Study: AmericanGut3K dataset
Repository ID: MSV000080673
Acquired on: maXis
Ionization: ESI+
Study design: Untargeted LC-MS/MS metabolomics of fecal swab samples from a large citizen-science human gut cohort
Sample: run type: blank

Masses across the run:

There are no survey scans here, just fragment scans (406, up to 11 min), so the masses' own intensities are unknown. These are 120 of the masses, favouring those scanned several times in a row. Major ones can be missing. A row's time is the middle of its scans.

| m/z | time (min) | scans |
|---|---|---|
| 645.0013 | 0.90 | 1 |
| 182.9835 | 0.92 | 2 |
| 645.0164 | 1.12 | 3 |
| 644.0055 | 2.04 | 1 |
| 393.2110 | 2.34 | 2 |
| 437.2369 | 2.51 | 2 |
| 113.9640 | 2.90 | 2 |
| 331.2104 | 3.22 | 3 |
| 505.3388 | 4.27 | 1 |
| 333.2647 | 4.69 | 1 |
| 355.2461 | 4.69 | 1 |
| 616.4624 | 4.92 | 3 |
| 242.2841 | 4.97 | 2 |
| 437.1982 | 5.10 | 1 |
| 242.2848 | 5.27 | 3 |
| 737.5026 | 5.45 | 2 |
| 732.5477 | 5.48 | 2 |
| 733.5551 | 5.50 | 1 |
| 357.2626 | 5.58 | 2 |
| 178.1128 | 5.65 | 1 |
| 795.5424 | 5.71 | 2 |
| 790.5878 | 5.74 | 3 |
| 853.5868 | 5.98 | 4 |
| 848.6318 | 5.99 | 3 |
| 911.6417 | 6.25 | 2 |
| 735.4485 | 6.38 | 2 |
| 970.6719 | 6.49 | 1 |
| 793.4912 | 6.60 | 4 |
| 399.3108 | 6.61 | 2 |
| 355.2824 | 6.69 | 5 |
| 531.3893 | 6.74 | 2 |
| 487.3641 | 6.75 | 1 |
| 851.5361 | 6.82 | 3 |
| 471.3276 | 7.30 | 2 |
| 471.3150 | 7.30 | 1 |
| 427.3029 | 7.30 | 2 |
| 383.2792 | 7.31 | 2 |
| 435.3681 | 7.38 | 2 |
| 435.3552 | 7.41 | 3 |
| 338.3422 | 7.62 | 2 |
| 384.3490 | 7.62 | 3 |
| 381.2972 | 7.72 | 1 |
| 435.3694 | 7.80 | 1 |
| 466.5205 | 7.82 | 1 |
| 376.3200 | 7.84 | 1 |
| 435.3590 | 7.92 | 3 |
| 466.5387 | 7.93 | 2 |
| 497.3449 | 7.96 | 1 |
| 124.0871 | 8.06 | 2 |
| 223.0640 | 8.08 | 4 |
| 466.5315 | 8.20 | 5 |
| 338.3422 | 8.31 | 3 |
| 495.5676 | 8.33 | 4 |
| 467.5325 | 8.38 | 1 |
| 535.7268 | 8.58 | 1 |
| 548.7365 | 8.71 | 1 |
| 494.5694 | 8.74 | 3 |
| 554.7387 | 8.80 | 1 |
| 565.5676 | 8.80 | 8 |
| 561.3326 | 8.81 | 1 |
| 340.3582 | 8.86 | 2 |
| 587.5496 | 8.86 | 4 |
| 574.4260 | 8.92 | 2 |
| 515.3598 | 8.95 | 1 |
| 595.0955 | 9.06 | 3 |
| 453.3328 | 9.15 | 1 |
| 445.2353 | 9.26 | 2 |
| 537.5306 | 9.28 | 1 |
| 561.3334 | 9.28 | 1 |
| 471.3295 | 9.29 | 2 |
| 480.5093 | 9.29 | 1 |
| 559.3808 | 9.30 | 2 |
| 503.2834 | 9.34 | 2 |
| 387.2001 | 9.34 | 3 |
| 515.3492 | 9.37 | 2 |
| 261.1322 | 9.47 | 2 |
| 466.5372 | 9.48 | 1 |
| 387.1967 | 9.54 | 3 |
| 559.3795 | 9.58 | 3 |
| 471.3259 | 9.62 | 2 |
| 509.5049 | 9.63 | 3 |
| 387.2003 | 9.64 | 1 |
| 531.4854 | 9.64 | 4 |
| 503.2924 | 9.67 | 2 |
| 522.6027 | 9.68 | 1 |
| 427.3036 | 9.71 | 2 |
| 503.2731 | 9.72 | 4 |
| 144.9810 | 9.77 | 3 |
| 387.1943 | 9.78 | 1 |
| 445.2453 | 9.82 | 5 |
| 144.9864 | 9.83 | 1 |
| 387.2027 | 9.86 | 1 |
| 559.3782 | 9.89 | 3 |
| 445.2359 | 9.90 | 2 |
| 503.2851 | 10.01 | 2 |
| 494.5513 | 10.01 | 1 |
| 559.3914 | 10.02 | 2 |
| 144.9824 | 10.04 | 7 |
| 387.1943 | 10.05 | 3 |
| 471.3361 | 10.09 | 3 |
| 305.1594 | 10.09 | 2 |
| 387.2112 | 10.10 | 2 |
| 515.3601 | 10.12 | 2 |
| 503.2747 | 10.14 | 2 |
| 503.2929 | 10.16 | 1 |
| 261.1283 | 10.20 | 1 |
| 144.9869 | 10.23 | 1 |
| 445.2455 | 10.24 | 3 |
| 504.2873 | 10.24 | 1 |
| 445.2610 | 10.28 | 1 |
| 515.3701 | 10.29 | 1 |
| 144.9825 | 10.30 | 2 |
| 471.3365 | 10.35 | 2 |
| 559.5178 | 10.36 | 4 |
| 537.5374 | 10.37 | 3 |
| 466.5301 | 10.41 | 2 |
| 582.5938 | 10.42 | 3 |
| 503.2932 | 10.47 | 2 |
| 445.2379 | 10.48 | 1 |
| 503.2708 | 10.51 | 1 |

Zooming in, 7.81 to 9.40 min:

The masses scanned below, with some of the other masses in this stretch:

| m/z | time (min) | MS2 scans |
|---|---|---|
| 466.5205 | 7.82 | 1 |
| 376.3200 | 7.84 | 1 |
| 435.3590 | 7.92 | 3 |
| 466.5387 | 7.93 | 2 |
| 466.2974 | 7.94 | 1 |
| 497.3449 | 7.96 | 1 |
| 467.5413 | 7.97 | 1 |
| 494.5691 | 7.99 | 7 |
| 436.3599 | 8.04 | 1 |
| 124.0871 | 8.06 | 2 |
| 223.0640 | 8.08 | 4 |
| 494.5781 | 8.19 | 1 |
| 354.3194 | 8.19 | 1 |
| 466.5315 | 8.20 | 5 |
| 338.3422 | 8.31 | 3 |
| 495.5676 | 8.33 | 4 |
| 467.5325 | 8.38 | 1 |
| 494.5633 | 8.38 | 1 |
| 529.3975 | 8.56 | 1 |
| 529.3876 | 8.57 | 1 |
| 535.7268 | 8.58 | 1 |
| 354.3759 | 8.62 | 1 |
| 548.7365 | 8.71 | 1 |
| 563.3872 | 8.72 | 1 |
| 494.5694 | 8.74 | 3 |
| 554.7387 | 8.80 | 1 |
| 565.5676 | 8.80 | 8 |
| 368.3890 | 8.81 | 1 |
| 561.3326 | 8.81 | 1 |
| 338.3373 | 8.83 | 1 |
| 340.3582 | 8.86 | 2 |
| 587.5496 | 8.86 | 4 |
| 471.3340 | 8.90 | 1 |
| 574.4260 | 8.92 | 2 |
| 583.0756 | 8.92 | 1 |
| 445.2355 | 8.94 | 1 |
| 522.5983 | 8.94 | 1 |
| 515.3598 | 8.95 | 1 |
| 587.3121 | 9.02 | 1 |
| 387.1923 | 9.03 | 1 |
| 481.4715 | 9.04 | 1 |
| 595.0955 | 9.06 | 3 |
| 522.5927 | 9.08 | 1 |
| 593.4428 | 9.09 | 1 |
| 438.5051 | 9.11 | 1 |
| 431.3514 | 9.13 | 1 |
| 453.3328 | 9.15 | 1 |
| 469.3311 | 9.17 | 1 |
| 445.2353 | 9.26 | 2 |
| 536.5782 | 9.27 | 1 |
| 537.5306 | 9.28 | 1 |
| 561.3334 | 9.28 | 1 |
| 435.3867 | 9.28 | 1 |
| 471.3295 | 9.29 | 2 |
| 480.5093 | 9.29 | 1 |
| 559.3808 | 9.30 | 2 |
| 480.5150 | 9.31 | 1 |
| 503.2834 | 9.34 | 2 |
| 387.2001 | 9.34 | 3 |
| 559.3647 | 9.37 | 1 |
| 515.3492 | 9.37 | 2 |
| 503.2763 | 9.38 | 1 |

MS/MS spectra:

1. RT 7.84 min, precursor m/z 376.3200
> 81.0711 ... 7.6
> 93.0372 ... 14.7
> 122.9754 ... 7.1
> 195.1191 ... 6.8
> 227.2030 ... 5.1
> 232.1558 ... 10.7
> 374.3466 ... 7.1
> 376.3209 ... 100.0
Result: Best ion formula, uncertain: C24H42NO2+.

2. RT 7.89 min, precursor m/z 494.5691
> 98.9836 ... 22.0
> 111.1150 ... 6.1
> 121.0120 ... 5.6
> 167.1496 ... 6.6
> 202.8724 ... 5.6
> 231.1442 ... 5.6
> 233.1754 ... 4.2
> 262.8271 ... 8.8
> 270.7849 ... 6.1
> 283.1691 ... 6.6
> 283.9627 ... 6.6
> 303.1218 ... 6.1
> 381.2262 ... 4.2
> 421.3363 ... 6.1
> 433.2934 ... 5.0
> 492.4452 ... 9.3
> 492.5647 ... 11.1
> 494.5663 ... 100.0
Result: Best ion formula, uncertain: C34H72N+. This scan alone may not settle the call.

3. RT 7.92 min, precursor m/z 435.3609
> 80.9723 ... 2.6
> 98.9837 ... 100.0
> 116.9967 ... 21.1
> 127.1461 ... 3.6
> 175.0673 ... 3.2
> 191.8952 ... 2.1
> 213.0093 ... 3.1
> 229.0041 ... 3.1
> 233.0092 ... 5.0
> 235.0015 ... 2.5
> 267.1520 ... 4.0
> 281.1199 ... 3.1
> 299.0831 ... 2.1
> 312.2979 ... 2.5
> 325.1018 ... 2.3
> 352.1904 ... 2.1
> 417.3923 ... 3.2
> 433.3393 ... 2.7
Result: [M+H]+ of C24H51O4P; probably Tris(2-ethylhexyl)phosphate, CCCCC(CC)COP(=O)(OCC(CC)CCCC)OCC(CC)CCCC or a near isomer. Class: Organic phosphoric acids and derivatives.
Assigned peaks: 98.9837 H4O4P+
Candidates for C24H51O4P [M+H]+, with the chance of each: Tris(2-ethylhexyl)phosphate, CCCCC(CC)COP(=O)(OCC(CC)CCCC)OCC(CC)CCCC, p=0.43 | none of these, p=0.57

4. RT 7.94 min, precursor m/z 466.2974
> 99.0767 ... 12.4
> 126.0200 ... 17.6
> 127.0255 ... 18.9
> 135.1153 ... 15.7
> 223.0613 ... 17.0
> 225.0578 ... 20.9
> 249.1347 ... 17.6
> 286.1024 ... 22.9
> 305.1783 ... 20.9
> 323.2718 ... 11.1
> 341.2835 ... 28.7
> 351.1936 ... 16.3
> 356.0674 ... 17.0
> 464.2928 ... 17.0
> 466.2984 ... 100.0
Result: Best ion formula, uncertain: C26H44NO4S+.

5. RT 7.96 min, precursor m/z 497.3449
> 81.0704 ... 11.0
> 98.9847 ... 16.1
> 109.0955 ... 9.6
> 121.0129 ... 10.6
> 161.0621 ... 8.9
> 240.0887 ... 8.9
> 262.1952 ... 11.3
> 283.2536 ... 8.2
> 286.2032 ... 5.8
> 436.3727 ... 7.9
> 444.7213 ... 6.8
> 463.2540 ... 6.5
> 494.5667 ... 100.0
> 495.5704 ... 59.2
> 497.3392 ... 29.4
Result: Best ion formula, uncertain: C28H49O7+. This scan alone may not settle the call. Much of the strong signal is not assigned to this ion.

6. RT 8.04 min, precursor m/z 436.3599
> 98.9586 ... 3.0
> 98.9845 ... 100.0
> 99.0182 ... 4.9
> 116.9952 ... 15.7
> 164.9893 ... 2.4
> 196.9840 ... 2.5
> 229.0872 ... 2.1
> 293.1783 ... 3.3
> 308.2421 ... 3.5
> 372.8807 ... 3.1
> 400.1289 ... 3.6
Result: Best ion formula, uncertain: C24H52O4P+. The selected precursor is its M+1 isotope peak.

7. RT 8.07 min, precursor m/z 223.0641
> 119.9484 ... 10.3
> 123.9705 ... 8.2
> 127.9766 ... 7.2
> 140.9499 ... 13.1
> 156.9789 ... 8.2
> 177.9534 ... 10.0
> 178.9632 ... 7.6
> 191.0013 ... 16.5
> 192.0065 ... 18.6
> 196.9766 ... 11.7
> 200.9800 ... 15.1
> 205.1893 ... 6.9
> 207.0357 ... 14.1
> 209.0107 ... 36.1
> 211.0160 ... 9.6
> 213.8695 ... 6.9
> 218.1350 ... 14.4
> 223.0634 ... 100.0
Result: Best ion formula, uncertain: C9H19S3+. This scan alone may not settle the call. Much of the strong signal is not assigned to this ion.

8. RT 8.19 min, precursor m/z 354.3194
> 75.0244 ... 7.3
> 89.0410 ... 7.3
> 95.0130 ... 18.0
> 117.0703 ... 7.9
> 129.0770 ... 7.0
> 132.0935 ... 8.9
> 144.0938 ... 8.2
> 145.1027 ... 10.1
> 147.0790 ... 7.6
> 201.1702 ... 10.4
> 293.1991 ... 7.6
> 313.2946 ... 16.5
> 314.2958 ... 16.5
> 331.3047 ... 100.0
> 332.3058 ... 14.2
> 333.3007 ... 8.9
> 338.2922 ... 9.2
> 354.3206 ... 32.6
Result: Low-mass fragments fit 117.0703 C9H9+, 95.0130 C5H3O2+.

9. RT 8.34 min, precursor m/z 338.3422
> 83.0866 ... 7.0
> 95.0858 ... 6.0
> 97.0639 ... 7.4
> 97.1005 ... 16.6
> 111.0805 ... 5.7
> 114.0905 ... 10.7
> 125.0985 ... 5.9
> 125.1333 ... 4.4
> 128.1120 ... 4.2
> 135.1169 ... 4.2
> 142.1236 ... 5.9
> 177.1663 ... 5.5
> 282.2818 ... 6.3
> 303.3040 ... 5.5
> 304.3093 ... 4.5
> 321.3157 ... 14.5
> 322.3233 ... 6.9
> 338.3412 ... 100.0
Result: A weak lead: FA 22:1 amide, C22H43NO, [M+H]+.

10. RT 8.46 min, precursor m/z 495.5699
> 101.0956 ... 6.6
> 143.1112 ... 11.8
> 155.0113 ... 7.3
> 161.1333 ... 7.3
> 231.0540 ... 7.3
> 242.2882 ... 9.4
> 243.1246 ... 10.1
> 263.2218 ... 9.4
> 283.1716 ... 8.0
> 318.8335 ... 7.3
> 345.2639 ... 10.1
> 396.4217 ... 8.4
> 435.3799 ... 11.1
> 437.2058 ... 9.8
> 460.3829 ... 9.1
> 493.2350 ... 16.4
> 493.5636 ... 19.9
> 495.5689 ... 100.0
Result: Best ion formula, uncertain: C34H72N+. The selected precursor is its M+1 isotope peak.

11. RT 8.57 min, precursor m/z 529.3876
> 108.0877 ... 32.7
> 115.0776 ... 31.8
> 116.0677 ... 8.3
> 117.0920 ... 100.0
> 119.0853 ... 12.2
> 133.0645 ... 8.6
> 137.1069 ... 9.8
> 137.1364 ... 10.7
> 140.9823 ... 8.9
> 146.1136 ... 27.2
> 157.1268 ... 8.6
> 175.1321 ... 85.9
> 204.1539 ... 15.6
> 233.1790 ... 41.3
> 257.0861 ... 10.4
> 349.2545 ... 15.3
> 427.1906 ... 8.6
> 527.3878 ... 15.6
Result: Best ion formula, uncertain: C33H53O5+. This scan alone may not settle the call. Much of the strong signal is not assigned to this ion.

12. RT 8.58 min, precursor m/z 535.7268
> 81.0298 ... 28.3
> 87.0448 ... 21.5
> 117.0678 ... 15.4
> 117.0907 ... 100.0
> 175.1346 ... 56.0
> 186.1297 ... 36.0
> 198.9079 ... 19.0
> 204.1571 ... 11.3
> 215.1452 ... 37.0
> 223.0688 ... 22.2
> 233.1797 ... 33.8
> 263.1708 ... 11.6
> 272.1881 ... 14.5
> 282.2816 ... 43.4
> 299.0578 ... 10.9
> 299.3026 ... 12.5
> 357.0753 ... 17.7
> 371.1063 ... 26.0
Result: Low-mass fragments fit 87.0448 C4H7O2+.

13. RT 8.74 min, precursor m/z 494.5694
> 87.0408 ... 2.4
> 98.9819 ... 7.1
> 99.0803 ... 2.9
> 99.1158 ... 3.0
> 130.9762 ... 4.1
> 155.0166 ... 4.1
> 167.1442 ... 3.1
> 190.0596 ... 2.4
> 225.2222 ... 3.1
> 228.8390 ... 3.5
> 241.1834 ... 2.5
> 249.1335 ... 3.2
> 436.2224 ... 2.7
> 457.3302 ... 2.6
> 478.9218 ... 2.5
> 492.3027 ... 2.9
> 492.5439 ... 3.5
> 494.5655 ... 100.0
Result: Best ion formula, uncertain: C34H72N+. This scan alone may not settle the call.

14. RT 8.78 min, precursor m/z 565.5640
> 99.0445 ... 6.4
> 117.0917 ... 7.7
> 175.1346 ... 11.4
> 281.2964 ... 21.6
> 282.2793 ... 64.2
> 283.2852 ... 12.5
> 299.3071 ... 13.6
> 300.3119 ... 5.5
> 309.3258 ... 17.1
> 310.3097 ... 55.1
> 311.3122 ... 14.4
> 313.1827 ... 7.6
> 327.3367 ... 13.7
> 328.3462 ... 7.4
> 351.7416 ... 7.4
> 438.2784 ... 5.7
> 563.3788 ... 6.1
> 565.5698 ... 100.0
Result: Low-mass fragments fit 117.0917 C6H13O2+, 99.0445 C5H7O2+.

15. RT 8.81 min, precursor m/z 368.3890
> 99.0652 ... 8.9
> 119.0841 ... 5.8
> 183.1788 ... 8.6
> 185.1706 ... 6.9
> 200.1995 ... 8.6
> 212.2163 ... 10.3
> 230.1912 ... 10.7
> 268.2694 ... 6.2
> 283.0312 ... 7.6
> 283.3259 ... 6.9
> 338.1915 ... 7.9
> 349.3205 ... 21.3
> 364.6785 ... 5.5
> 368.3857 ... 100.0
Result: Best ion formula, uncertain: C24H50NO+. This scan alone may not settle the call.

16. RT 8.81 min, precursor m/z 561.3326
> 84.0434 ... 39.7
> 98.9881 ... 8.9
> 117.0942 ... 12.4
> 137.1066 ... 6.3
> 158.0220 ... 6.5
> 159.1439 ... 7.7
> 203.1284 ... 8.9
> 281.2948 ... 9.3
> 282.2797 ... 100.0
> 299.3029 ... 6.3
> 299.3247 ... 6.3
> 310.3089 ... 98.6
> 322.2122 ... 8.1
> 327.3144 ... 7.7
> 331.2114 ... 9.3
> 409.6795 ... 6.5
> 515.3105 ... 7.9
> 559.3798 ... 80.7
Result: Low-mass fragments fit 137.1066 C8H13N2+, 84.0434 C4H6NO+. Possible markers: 84.0434 (glutamate or glutamine fragment).

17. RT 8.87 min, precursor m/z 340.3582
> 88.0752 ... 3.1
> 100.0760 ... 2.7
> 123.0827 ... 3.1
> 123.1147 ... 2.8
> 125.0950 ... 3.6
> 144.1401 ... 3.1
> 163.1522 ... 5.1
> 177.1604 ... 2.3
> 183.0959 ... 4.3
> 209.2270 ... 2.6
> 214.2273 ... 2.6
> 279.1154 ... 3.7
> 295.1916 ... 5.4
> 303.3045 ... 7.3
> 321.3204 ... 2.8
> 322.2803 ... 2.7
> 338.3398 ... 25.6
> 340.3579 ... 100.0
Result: Composition C22H46NO+; not identified further. This scan alone may not settle the call.

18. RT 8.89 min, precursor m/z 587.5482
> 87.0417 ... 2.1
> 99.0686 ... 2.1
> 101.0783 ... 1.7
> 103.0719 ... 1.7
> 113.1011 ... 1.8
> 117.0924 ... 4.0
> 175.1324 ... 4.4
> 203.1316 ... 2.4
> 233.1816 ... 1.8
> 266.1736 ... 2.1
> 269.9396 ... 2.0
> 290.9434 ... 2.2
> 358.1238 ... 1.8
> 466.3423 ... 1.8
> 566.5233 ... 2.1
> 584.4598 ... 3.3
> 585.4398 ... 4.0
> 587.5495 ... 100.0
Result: Best ion formula, uncertain: C36H72N2NaO2+. This ion alone may not settle the call.

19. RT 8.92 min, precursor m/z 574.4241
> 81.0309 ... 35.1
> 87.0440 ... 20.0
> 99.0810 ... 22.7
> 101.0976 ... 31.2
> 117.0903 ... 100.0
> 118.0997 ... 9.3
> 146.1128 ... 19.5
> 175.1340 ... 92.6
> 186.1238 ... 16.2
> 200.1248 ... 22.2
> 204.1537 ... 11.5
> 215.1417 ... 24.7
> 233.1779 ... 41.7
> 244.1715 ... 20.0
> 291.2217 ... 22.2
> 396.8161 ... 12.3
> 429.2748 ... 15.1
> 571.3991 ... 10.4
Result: Low-mass fragments fit 99.0810 C6H11O+, 87.0440 C4H7O2+.

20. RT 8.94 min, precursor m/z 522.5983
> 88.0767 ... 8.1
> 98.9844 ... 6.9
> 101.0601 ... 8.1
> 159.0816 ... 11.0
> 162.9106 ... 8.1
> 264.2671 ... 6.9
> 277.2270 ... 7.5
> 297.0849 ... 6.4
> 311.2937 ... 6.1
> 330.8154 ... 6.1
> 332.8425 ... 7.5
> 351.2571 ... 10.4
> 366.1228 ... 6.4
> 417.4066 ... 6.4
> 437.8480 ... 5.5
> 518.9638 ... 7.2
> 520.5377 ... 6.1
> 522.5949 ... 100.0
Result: Best ion formula, uncertain: C36H76N+. This scan alone may not settle the call.

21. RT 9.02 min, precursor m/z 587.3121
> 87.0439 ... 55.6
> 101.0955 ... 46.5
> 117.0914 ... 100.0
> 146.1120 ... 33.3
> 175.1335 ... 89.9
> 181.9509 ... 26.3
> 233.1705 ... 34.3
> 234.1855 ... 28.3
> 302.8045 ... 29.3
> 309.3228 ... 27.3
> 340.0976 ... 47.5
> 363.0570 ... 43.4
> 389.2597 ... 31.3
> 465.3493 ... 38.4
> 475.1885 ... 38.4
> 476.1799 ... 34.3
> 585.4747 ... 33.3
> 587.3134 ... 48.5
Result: Low-mass fragments fit 117.0914 C6H13O2+, 87.0439 C4H7O2+.

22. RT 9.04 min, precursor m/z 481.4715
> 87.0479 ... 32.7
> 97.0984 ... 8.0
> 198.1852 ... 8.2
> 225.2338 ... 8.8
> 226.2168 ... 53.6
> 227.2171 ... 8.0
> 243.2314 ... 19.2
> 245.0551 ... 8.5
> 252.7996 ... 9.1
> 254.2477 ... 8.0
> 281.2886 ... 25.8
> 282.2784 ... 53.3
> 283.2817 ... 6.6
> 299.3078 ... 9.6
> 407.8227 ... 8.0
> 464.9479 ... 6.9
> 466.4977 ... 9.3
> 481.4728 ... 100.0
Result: Composition C30H61N2O2+; not identified further. This scan alone may not settle the call.

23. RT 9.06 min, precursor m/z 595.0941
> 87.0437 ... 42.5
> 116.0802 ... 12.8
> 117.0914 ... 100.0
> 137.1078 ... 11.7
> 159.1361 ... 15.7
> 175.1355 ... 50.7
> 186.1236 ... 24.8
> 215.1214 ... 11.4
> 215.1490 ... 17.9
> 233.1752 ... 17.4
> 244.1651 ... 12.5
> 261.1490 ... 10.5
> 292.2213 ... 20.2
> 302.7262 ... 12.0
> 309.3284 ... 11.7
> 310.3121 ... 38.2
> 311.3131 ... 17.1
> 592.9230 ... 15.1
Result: Low-mass fragments fit 137.1078 C8H13N2+, 117.0914 C6H13O2+, 87.0437 C4H7O2+.

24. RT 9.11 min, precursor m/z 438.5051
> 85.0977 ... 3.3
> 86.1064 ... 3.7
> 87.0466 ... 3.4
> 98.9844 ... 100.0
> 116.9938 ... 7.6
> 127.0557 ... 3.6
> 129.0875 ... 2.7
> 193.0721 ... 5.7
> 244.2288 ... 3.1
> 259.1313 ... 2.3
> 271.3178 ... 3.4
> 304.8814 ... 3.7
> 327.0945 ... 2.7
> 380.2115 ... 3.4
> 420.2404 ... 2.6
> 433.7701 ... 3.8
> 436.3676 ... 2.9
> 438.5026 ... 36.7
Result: Likely inorganic or metal-containing ion.

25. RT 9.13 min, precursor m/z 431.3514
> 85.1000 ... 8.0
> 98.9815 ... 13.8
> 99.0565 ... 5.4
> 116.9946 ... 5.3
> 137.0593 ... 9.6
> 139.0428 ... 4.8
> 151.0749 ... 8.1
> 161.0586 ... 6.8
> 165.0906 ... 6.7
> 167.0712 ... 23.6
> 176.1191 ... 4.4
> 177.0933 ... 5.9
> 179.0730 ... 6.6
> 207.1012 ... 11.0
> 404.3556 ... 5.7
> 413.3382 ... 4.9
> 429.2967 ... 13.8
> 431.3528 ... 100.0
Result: Best ion formula, uncertain: C28H47O3+.

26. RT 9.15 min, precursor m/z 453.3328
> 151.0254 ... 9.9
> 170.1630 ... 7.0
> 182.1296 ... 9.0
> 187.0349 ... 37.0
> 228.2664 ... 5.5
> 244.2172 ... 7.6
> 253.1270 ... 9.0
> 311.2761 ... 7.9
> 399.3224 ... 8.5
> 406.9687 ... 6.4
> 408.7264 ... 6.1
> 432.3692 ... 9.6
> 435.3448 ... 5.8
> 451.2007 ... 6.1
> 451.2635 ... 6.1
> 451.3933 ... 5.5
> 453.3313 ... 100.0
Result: Best ion formula, uncertain: C23H50O6P+. This scan alone may not settle the call.

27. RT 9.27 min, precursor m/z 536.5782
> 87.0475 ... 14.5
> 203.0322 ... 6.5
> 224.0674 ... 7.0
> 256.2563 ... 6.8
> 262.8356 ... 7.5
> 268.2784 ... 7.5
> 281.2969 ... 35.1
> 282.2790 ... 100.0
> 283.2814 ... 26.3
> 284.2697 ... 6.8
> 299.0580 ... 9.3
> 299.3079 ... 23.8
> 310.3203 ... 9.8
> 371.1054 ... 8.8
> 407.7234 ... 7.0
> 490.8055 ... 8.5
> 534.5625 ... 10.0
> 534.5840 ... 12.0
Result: Best ion formula, uncertain: C36H74NO+. This scan alone may not settle the call.

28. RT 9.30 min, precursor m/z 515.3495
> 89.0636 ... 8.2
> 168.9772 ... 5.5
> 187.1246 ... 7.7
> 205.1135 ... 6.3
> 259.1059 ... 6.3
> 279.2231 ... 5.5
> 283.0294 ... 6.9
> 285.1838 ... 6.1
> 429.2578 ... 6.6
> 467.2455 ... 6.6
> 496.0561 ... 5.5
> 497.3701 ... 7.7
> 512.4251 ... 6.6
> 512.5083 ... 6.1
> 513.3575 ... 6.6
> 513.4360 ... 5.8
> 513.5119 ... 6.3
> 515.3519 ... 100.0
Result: Best ion formula, uncertain: C28H52O6P+. This scan alone may not settle the call.

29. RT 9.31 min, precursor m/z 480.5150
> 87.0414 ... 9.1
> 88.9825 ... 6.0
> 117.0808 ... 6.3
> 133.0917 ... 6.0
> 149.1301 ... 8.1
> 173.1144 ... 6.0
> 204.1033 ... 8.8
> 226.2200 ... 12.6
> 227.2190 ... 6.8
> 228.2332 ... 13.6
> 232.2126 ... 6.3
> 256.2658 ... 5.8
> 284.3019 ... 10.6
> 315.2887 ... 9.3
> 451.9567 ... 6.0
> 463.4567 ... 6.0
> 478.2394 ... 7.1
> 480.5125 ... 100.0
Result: Best ion formula, uncertain: C32H66NO+. This scan alone may not settle the call.

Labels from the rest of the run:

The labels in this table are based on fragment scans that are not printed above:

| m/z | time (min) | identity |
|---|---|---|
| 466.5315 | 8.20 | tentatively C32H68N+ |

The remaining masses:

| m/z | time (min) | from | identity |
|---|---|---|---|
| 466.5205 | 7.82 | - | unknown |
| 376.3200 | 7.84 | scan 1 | tentatively C24H42NO2+ |
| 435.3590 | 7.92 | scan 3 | likely Tris(2-ethylhexyl)phosphate or an isomer, C24H51O4P [M+H]+, usually a lab contaminant |
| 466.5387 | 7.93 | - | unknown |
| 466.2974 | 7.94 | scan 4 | tentatively C26H44NO4S+ |
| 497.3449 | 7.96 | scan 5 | tentatively C28H49O7+ (the spectrum may be mixed) |
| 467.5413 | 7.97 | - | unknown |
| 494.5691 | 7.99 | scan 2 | tentatively C34H72N+ |
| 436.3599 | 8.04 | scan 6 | perhaps an isotope peak of C24H52O4P+ |
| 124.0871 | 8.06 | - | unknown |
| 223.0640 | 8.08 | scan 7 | tentatively C9H19S3+ (the spectrum may be mixed) |
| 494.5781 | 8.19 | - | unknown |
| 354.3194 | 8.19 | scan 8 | unknown |
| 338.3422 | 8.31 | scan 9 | tentatively FA 22:1 amide, C22H43NO [M+H]+, usually a lab contaminant |
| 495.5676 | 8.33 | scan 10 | perhaps an isotope peak of C34H72N+ |
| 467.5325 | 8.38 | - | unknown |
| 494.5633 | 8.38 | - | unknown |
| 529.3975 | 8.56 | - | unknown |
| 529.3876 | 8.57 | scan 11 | tentatively C33H53O5+ (the spectrum may be mixed) |
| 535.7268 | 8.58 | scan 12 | unknown |
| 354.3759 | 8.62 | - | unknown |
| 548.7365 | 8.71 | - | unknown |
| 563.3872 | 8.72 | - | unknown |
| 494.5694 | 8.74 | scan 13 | tentatively C34H72N+ |
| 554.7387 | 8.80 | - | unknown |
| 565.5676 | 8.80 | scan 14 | unknown |
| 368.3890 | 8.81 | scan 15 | tentatively C24H50NO+ |
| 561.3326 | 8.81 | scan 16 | unknown |
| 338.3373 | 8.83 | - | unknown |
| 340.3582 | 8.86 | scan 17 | probably C22H46NO+ |
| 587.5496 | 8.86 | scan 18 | tentatively C36H72N2NaO2+ |
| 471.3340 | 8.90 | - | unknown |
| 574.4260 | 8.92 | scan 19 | unknown |
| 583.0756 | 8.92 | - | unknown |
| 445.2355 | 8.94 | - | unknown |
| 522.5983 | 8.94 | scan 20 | tentatively C36H76N+ |
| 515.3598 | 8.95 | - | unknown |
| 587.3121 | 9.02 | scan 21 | unknown |
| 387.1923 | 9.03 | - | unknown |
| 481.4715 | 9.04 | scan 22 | probably C30H61N2O2+ |
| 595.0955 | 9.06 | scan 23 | unknown |
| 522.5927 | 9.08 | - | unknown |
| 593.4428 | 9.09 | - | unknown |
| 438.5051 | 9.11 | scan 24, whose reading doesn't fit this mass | unknown |
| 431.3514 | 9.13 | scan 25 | tentatively C28H47O3+ |
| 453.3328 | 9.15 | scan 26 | tentatively C23H50O6P+ |
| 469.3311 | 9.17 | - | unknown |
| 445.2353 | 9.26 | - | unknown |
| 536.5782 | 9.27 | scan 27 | tentatively C36H74NO+ |
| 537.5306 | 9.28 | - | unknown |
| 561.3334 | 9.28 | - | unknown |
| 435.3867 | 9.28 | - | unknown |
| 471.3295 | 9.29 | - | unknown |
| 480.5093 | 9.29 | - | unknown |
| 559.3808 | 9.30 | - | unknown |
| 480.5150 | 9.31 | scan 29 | tentatively C32H66NO+ |
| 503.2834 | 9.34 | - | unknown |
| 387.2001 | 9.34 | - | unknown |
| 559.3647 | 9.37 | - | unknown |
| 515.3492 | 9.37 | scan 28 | tentatively C28H52O6P+ |
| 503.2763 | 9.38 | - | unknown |